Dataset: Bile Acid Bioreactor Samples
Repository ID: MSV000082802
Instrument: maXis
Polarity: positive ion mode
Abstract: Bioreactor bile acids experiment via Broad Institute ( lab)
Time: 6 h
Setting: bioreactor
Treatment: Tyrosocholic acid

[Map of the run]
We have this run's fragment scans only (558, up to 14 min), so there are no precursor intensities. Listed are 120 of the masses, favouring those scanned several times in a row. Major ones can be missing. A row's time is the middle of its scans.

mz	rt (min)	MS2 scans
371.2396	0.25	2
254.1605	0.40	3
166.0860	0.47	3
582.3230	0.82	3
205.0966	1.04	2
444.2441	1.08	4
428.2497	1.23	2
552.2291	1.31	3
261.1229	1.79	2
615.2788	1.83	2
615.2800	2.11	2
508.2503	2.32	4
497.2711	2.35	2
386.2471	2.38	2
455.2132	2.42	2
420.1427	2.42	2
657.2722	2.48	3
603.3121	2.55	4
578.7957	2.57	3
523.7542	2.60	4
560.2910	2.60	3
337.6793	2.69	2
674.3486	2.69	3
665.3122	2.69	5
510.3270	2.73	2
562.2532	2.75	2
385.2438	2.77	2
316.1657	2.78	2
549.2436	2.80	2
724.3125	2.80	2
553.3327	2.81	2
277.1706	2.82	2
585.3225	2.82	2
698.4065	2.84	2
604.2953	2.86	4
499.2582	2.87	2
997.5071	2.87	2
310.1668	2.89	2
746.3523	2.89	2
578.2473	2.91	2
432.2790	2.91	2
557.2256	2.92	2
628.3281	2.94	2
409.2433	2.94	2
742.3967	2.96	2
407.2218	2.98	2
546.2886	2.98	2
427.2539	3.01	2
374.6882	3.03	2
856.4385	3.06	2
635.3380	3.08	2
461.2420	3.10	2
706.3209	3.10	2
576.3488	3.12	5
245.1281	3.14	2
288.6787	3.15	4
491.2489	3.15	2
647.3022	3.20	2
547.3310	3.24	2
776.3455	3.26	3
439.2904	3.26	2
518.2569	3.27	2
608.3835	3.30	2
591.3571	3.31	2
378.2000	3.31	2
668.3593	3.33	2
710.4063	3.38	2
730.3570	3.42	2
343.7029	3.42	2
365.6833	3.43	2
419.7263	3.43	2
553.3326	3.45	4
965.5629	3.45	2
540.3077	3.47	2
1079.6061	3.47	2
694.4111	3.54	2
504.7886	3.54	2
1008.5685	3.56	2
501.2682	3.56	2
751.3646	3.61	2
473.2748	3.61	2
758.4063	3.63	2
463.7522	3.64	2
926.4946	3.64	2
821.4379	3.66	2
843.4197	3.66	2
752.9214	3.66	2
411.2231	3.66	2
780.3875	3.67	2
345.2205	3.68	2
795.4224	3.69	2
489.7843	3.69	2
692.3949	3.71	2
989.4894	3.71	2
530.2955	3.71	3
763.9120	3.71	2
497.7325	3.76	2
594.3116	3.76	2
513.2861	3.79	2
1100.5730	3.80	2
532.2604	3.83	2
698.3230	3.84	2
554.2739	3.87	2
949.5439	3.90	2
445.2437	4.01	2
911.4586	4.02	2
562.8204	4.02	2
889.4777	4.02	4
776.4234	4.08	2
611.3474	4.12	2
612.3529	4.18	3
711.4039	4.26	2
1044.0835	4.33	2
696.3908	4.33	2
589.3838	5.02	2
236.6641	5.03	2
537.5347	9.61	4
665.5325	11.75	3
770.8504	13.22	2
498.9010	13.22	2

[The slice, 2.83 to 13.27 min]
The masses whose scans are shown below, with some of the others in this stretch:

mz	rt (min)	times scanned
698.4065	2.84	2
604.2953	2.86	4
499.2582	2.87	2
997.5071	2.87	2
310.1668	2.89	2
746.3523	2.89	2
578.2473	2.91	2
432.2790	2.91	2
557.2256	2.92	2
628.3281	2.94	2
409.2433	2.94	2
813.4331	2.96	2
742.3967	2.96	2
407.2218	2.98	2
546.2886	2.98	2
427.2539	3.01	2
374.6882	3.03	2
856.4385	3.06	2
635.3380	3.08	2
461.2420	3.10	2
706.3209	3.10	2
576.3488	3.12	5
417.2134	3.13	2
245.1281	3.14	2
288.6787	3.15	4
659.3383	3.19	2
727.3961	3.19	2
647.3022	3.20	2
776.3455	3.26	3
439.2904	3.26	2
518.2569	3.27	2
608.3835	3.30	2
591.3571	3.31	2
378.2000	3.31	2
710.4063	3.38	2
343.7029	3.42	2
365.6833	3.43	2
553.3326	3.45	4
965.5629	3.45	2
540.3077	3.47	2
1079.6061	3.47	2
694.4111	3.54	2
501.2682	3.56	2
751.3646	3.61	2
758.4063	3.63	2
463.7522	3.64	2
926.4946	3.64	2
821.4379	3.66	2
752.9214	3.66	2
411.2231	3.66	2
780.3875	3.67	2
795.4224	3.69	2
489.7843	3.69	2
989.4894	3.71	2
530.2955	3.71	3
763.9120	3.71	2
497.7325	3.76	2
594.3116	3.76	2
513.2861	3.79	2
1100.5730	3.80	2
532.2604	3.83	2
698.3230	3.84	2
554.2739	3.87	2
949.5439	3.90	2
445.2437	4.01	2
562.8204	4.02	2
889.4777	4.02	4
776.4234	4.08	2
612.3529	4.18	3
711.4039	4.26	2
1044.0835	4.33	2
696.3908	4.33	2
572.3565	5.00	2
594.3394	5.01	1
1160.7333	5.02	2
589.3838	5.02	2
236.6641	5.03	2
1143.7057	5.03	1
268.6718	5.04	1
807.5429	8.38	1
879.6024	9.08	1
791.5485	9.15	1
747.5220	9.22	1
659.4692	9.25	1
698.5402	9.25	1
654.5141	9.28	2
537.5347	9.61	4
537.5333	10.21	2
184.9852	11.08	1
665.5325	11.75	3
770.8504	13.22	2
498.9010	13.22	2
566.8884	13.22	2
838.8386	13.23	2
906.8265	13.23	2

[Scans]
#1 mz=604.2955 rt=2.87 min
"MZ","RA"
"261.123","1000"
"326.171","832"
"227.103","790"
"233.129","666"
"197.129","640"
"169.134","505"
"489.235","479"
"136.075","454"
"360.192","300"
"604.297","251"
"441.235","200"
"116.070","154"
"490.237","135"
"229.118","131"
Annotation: Likely beta-casochemotide-1, CC(C)C(NC(=O)C1CCCN1C(=O)C(N)Cc1ccc(O)cc1)C(=O)NC(CCC(=O)O)C(=O)N1CCCC1C(=O)O or a close isomer (C29H41N5O9, [M+H]+). Class: Polypeptides.
Peaks:
604.297: C29H42N5O9+ precursor
489.235: C24H33N4O7+
261.123: C14H17N2O3+
233.129: C13H17N2O2+
229.118: C10H17N2O4+
227.103: C10H15N2O4+
197.129: C10H17N2O2+
169.134: C9H17N2O+
136.075: C8H10NO+
116.070: C5H10NO2+

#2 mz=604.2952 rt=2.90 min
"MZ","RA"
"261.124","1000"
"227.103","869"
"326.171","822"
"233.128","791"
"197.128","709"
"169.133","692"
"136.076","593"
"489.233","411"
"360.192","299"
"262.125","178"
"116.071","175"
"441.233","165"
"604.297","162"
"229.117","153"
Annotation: Likely beta-casochemotide-1, CC(C)C(NC(=O)C1CCCN1C(=O)C(N)Cc1ccc(O)cc1)C(=O)NC(CCC(=O)O)C(=O)N1CCCC1C(=O)O or a close isomer (C29H41N5O9, [M+H]+). Class: Polypeptides.
Peaks:
604.297: C29H42N5O9+ precursor
489.233: C24H33N4O7+
261.124: C14H17N2O3+
233.128: C13H17N2O2+
229.117: C10H17N2O4+
227.103: C10H15N2O4+
197.128: C10H17N2O2+
169.133: C9H17N2O+
136.076: C8H10NO+
116.071: C5H10NO2+

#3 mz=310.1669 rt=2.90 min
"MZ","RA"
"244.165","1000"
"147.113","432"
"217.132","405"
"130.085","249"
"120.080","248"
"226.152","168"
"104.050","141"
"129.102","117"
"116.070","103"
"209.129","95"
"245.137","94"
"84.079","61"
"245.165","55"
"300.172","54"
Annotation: Low-mass fragments fit 116.070 C5H10NO2+, 84.079 C5H10N+. Formula: undetermined. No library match.

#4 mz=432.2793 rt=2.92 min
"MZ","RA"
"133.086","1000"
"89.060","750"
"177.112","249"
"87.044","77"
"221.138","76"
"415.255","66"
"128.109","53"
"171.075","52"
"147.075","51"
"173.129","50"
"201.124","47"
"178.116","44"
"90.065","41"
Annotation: [M+NH4]+ of C18H38O10, probably Nonaethylene glycol, OCCOCCOCCOCCOCCOCCOCCOCCOCCO. Class: Organooxygen compounds.
Peaks:
415.255: C18H39O10+ (NH3 lost)
221.138: C10H21O5+
177.112: C8H17O4+
133.086: C6H13O3+
89.060: C4H9O2+
87.044: C4H7O2+
Possible structures for C18H38O10 [M+NH4]+ (probability):
Nonaethylene glycol, OCCOCCOCCOCCOCCOCCOCCOCCOCCO: 0.84
not listed: 0.16

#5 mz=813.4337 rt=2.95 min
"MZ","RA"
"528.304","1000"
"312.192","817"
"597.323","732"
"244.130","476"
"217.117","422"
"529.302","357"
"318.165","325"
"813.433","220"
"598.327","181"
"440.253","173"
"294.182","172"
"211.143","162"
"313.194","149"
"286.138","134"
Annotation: C36H61N8O13+; most likely C36H60N8O13 as [M+H]+. No structure assigned.

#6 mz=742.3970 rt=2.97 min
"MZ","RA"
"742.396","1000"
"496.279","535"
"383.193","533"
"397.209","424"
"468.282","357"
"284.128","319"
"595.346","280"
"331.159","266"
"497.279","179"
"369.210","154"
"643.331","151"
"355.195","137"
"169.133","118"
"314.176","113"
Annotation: [M+H]+ of C33H55N7O12; a weak lead is CCC(C)C(NC(=O)C(CCC(=O)O)NC(=O)CNC(=O)C1CCCN1C(=O)C(N)C(C)C)C(=O)NC(C(=O)NC(CCC(=O)O)C(=O)O)C(C)C or something close to it.
Peaks:
742.396: C33H56N7O12+ precursor
643.331: C28H47N6O11+ (C5H9NO lost)
169.133: C9H17N2O+

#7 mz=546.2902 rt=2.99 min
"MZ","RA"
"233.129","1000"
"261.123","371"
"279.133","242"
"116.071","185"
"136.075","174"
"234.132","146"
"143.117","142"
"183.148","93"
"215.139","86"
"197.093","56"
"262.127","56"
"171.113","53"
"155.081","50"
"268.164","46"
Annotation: [M+H]+ of C27H39N5O7; a weak lead is CC(N)C(=O)NC(C(=O)N1CCCC1C(=O)NC(Cc1ccc(O)cc1)C(=O)N1CCCC1C(=O)O)C(C)C or something close to it. Class: Polypeptides.
Peaks:
279.133: C14H19N2O4+
261.123: C14H17N2O3+
215.139: C10H19N2O3+
197.093: C9H13N2O3+
183.148: C10H19N2O+
171.113: C8H15N2O2+
155.081: C7H11N2O2+
143.117: C7H15N2O+
136.075: C8H10NO+
116.071: C5H10NO2+

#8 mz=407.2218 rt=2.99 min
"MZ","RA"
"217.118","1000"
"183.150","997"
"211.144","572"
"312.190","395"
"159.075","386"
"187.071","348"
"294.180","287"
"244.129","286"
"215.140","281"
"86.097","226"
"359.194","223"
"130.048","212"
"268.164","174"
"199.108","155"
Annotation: Tentative composition C18H32N4NaO5+. Another ion of the same compound would help confirm this.
Peaks:
183.150: C10H19N2O+
130.048: C3H9NNaO3+
86.097: C5H12N+

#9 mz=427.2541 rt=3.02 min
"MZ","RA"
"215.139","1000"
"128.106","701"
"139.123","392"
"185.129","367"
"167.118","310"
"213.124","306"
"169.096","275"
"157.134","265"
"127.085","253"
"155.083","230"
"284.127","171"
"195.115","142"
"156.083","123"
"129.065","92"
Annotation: C20H35N4O6+; most likely C20H34N4O6 as [M+H]+. No structure assigned. A better scan would help confirm this.
Peaks:
215.139: C10H19N2O3+
213.124: C10H17N2O3+
195.115: C15H15+
185.129: C9H17N2O2+
169.096: C8H13N2O2+
167.118: C9H15N2O+
157.134: C8H17N2O+
155.083: C12H11+
139.123: C8H15N2+
129.065: C5H9N2O2+
128.106: C7H14NO+
127.085: C6H11N2O+

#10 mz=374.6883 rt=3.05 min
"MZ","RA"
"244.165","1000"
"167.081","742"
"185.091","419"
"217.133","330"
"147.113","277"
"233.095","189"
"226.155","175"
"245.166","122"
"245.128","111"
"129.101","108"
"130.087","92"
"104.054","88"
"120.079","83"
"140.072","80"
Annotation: Formula: undetermined. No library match.

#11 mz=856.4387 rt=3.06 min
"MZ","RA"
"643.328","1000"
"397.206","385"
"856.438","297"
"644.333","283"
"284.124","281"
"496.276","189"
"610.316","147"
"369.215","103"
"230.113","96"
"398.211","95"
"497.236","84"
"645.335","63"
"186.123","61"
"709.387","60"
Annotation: C37H62N9O14+; most likely C37H61N9O14 as [M+H]+. No structure assigned. Class: Carboxylic acids and derivatives.
Peaks:
856.438: C37H62N9O14+ precursor
186.123: C8H16N3O2+
Possible structures for C37H61N9O14 [M+H]+ (probability):
CCC(C)C(NC(=O)C(CCC(=O)O)NC(=O)CNC(=O)C1CCCN1C(=O)C(NC(=O)C(N)CC(N)=O)C(C)C)C(=O)NC(C(=O)NC(CCC(=O)O)C(=O)O)C(C)C (in silico): 0.07
CC(C)CC(NC(=O)C(CCC(=O)O)NC(=O)CNC(=O)C1CCCN1C(=O)C(NC(=O)C(N)CC(N)=O)C(C)C)C(=O)NC(C(=O)NC(CCC(=O)O)C(=O)O)C(C)C (in silico): 0.04
not listed: 0.89

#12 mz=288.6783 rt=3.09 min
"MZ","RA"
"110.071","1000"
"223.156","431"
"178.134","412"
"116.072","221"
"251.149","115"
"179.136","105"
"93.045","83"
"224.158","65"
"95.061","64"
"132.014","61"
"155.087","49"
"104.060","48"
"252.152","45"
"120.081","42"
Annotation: Formula: undetermined. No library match.

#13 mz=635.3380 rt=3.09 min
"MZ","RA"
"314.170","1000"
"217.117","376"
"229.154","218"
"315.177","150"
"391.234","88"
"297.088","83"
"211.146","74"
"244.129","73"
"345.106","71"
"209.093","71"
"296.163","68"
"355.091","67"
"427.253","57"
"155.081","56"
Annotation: C30H47N6O9+; most likely C30H46N6O9 as [M+H]+. No structure assigned. A better scan would help confirm this.
Peaks:
355.091: C13H15N4O8+
244.129: C10H18N3O4+
229.154: C11H21N2O3+
155.081: C7H11N2O2+

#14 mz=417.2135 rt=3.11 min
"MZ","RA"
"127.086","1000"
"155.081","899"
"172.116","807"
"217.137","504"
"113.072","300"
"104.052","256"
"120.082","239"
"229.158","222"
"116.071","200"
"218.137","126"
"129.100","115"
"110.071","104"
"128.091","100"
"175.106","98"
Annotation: C21H29N4O5+; most likely C21H28N4O5 as [M+H]+. No structure assigned. A better scan would help confirm this.
Peaks:
229.158: C16H21O+
218.137: C10H20NO4+
175.106: C7H15N2O3+
155.081: C7H11N2O2+
127.086: C6H11N2O+
120.082: C8H10N+
116.071: C5H10NO2+
113.072: C5H9N2O+
110.071: C5H8N3+
Possible structures for C21H28N4O5 [M+H]+ (probability):
NCC(=O)N1CCCC1C(=O)NC(Cc1ccccc1)C(=O)N1CCCC1C(=O)O (in silico): 0.15
not listed: 0.85

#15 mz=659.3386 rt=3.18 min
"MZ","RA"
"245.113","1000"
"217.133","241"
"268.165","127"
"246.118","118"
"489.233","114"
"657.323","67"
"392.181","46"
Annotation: Likely CC(NC(=O)C(N)C(C)C)C(=O)N1CCCC1C(=O)NC(Cc1ccccc1)C(=O)N1CCCC1C(=O)NC(CCC(=O)O)C(=O)O or a close isomer (C32H46N6O9, [M+H]+).
Peaks:
268.165: C13H22N3O3+
217.133: C13H17N2O+

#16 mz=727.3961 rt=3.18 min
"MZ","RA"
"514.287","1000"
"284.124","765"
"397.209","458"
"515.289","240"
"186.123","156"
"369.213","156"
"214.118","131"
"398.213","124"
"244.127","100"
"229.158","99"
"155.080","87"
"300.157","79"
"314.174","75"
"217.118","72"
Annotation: Tentative composition C32H55N8O11+.
Peaks:
229.158: C16H21O+
214.118: C9H16N3O3+
186.123: C8H16N3O2+

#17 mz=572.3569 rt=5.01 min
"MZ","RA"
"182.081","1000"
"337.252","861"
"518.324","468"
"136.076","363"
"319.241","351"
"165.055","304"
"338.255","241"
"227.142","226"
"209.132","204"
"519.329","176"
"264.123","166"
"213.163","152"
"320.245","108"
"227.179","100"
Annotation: C33H49NO7, seen as [M+H]+. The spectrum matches Tyr-CA, CC(CCC(=O)NC(Cc1ccc(O)cc1)C(=O)O)C1CCC2C3C(O)CC4CC(O)CCC4(C)C3CC(O)C12C (MSI level 2).
Peaks:
518.324: C33H44NO4+ (3 H2O lost)
337.252: C24H33O+
319.241: C24H31+
264.123: C14H18NO4+
227.179: C17H23+
227.142: C16H19O+
213.163: C16H21+
209.132: C16H17+
182.081: C9H12NO3+
165.055: C9H9O3+
136.076: C8H10NO+ tyrosine immonium

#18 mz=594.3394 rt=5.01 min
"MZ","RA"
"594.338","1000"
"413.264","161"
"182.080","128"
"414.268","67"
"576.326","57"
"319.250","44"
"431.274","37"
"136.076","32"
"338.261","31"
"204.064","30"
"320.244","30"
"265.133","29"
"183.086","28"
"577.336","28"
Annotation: Comes out with scan 17, and together they fit one molecule, C33H49NO7, as [M+H]+ there and [M+Na]+ here. So this ion is probably C33H49NNaO7+.
Peaks:
594.338: C33H49NNaO7+ precursor
576.326: C33H47NNaO6+ (H2O lost)
320.244: C16H34NO5+
136.076: C8H10NO+

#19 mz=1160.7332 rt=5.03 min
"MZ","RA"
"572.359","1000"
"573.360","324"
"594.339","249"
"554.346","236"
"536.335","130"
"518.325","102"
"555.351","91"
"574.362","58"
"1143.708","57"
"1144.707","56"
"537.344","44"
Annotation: Appears at about the same time as scan 17, and together they fit one molecule, C33H49NO7, as [M+H]+ there and [2M+NH4]+ here. So this ion is probably C66H102N3O14+.

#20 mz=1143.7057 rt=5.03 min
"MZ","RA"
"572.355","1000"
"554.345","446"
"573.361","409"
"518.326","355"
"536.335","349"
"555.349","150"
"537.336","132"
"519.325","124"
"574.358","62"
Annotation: Elutes with scan 17, and together they fit one molecule, C33H49NO7, as [M+H]+ there and [2M+H]+ here. The ion is then C66H99N2O14+.

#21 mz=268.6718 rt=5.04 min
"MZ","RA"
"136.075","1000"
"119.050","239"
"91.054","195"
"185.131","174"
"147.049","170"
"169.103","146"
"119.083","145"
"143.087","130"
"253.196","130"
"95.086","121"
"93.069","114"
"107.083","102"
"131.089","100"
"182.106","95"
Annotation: Formula: undetermined. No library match.

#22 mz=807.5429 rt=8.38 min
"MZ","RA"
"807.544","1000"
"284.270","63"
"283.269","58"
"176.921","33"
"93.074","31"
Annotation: Tentative composition C40H80NaO14+. Another ion of the same compound would help confirm this.

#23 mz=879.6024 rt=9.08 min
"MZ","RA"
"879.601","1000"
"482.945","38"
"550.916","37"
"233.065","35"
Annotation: Tentative composition C44H88NaO15+. Another ion of the same compound would help confirm this.

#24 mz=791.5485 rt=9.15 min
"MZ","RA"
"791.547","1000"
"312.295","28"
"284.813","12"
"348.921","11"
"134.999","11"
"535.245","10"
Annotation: Ion formula C40H80NaO13+; adduct and structure open. Another ion of the same compound would help confirm this.

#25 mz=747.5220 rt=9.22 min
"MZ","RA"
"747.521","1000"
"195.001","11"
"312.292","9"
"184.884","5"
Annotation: Ion formula C38H76NaO12+; adduct and structure open. Another ion of the same compound would help confirm this.

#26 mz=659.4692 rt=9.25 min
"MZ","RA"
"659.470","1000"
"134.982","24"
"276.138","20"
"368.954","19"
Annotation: Tentative composition C34H68NaO10+. Another ion of the same compound would help confirm this.

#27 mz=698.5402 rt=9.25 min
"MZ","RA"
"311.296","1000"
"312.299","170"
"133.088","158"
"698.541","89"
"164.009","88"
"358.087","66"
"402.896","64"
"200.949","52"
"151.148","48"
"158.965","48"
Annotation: [M+NH4]+ of C36H72O11; a weak lead is CCCCCCCCCCCCCCCCCC(=O)OCCOCCOCCOCCOCCOCCOCCOCCOCCO or something close to it. Class: Fatty Acyls.
Peaks:
698.541: C36H76NO11+ precursor
311.296: C20H39O2+
151.148: C11H19+

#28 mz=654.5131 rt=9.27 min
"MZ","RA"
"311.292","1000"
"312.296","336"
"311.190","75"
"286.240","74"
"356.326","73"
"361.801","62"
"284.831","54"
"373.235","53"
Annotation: [M+NH4]+ of C34H68O10; a weak lead is CCCCCCCCCCCCCCCCCC(=O)OCCOCCOCCOCCOCCOCCOCCOCCO or something close to it.
Peaks:
311.292: C20H39O2+
286.240: C16H32NO3+

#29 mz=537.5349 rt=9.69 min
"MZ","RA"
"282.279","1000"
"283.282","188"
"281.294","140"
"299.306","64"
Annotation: [M+H]+ of C34H68N2O2; a weak lead is N-[2-(hexadecanoylamino)ethyl]hexadecanamide, CCCCCCCCCCCCCCCC(=O)NCCNC(=O)CCCCCCCCCCCCCCC or something close to it. Class: Fatty Acyls.
Peaks:
299.306: C18H39N2O+
282.279: C18H36NO+
281.294: C18H37N2+

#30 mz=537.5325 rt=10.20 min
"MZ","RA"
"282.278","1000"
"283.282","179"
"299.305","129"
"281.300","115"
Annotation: [M+H]+ of C34H68N2O2; a weak lead is N-[2-(hexadecanoylamino)ethyl]hexadecanamide, CCCCCCCCCCCCCCCC(=O)NCCNC(=O)CCCCCCCCCCCCCCC or something close to it.
Peaks:
299.305: C18H39N2O+
282.278: C18H36NO+

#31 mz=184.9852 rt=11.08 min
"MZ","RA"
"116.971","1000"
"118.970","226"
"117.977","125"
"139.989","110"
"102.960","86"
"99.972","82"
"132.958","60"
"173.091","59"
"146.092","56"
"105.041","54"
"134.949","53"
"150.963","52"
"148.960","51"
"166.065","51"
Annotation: Likely inorganic or metal-containing ion.

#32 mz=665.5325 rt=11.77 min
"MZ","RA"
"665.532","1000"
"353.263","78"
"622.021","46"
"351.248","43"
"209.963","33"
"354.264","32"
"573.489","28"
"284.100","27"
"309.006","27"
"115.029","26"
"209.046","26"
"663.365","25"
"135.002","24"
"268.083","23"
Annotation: Tentative composition C38H74NaO7+. A better scan would help confirm this.

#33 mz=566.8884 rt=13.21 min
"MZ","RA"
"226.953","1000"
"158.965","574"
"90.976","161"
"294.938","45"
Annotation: Likely salt cluster ion.

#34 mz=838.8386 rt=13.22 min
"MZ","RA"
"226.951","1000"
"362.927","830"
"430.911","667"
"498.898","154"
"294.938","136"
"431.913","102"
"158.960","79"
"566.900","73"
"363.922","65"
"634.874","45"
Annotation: Likely salt cluster ion.

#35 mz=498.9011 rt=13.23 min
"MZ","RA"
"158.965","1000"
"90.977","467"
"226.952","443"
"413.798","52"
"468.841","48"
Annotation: Likely salt cluster ion.

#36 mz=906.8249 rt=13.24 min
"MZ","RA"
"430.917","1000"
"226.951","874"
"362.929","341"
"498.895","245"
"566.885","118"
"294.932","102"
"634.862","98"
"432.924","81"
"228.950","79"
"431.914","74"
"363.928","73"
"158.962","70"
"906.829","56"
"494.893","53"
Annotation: Likely salt cluster ion.

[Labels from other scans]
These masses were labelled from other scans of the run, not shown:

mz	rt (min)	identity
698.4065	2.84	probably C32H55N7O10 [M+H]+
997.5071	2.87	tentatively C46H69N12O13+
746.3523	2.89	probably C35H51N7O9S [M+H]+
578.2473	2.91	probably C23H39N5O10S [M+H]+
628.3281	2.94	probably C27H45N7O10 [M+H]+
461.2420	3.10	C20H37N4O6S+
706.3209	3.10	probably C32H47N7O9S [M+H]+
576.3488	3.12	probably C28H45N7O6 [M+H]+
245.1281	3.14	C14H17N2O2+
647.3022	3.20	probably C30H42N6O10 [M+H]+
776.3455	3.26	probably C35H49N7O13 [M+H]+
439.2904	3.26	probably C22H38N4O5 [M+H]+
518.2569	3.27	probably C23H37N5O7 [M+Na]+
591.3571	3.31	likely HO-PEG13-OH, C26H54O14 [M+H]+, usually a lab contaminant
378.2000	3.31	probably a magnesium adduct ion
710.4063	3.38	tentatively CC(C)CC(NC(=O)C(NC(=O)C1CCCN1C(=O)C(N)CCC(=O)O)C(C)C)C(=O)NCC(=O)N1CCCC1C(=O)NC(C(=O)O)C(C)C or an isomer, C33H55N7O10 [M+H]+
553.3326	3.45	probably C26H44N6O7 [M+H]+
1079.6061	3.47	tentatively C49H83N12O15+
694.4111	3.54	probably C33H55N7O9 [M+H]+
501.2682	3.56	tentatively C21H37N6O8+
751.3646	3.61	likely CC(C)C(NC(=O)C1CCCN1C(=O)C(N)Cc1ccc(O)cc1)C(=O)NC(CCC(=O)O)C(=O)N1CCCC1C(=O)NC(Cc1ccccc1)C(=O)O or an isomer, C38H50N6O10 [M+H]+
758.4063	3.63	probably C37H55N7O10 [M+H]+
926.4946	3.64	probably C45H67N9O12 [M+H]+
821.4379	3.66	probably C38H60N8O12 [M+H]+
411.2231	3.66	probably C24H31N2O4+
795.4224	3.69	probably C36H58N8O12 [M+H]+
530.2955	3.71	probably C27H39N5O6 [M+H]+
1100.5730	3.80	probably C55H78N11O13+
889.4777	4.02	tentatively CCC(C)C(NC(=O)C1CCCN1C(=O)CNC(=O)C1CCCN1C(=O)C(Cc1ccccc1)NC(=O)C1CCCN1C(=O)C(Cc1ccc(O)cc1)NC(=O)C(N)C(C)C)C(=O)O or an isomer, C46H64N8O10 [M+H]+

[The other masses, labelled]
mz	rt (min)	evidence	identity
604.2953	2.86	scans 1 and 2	likely beta-casochemotide-1 or an isomer, C29H41N5O9 [M+H]+
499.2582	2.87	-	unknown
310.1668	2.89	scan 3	unknown
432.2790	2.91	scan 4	likely Nonaethylene glycol, C18H38O10 [M+NH4]+, usually a lab contaminant
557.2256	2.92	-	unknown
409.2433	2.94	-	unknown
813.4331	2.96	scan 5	probably C36H60N8O13 [M+H]+
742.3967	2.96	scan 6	tentatively CCC(C)C(NC(=O)C(CCC(=O)O)NC(=O)CNC(=O)C1CCCN1C(=O)C(N)C(C)C)C(=O)NC(C(=O)NC(CCC(=O)O)C(=O)O)C(C)C or an isomer, C33H55N7O12 [M+H]+
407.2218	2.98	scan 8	tentatively C18H32N4NaO5+
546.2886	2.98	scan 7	tentatively CC(N)C(=O)NC(C(=O)N1CCCC1C(=O)NC(Cc1ccc(O)cc1)C(=O)N1CCCC1C(=O)O)C(C)C or an isomer, C27H39N5O7 [M+H]+
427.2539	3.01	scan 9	probably C20H34N4O6 [M+H]+
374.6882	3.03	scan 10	unknown
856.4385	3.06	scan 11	probably C37H61N9O14 [M+H]+
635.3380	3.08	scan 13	probably C30H46N6O9 [M+H]+
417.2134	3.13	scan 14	probably C21H28N4O5 [M+H]+
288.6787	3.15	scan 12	unknown
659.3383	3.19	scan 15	likely CC(NC(=O)C(N)C(C)C)C(=O)N1CCCC1C(=O)NC(Cc1ccccc1)C(=O)N1CCCC1C(=O)NC(CCC(=O)O)C(=O)O or an isomer, C32H46N6O9 [M+H]+
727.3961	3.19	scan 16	tentatively C32H55N8O11+
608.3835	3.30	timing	probably [M+NH4]+ of the molecule that gives 591.3571 (likely HO-PEG13-OH), usually a lab contaminant
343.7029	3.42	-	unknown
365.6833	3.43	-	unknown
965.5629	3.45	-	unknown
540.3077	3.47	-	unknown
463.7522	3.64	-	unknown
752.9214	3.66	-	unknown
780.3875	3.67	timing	probably [M+Na]+ of the molecule that gives 758.4063 (C37H55N7O10)
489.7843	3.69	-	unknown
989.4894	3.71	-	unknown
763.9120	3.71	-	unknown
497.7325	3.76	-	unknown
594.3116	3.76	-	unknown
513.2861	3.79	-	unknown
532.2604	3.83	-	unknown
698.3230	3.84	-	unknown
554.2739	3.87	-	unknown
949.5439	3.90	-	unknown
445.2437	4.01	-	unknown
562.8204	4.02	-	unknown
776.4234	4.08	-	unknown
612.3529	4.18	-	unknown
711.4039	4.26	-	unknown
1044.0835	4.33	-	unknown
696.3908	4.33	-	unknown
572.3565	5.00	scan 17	putatively Tyr-CA, C33H49NO7 [M+H]+
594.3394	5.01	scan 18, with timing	probably [M+Na]+ of the molecule that gives 572.3565 (putatively Tyr-CA)
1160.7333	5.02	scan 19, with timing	probably [2M+NH4]+ of the molecule that gives 572.3565 (putatively Tyr-CA)
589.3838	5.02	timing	probably [M+NH4]+ of the molecule that gives 572.3565 (putatively Tyr-CA)
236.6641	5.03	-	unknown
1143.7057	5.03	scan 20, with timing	probably [2M+H]+ of the molecule that gives 572.3565 (putatively Tyr-CA)
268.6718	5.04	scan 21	unknown
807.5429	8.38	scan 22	tentatively C40H80NaO14+
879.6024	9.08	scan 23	tentatively C44H88NaO15+
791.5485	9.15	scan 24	probably C40H80NaO13+
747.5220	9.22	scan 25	probably C38H76NaO12+
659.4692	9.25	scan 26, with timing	probably [M+Na]+ of the molecule that gives 654.5141 (C34H68O10), usually a lab contaminant
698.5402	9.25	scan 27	tentatively CCCCCCCCCCCCCCCCCC(=O)OCCOCCOCCOCCOCCOCCOCCOCCOCCO or an isomer, C36H72O11 [M+NH4]+, usually a lab contaminant
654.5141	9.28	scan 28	tentatively CCCCCCCCCCCCCCCCCC(=O)OCCOCCOCCOCCOCCOCCOCCOCCO or an isomer, C34H68O10 [M+NH4]+, usually a lab contaminant
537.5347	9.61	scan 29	tentatively N-[2-(hexadecanoylamino)ethyl]hexadecanamide or an isomer, C34H68N2O2 [M+H]+, usually a lab contaminant
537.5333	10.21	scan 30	tentatively N-[2-(hexadecanoylamino)ethyl]hexadecanamide or an isomer, C34H68N2O2 [M+H]+, usually a lab contaminant
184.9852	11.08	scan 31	probably an inorganic or metal-containing ion
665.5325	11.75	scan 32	tentatively C38H74NaO7+
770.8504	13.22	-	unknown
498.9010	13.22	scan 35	probably a salt cluster ion
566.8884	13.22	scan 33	probably a salt cluster ion
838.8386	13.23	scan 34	probably a salt cluster ion
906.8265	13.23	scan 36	probably a salt cluster ion

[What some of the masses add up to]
- At 3.31 min, 2 masses probably come from one molecule, likely HO-PEG13-OH (C26H54O14), usually a lab contaminant: 591.3571 [M+H]+ and 608.3835 [M+NH4]+.
- At 3.63 min, 2 masses probably come from one molecule, C37H55N7O10: 758.4063 [M+H]+ and 780.3875 [M+Na]+.
- At 5.00 min, 5 masses probably come from one molecule, putatively Tyr-CA (C33H49NO7): 572.3565 [M+H]+, 594.3394 [M+Na]+, 589.3838 [M+NH4]+, 1143.7057 [2M+H]+ and 1160.7333 [2M+NH4]+.
- At 9.28 min, 2 masses probably come from one molecule, tentatively CCCCCCCCCCCCCCCCCC(=O)OCCOCCOCCOCCOCCOCCOCCOCCO or an isomer (C34H68O10), usually a lab contaminant: 654.5141 [M+NH4]+ and 659.4692 [M+Na]+.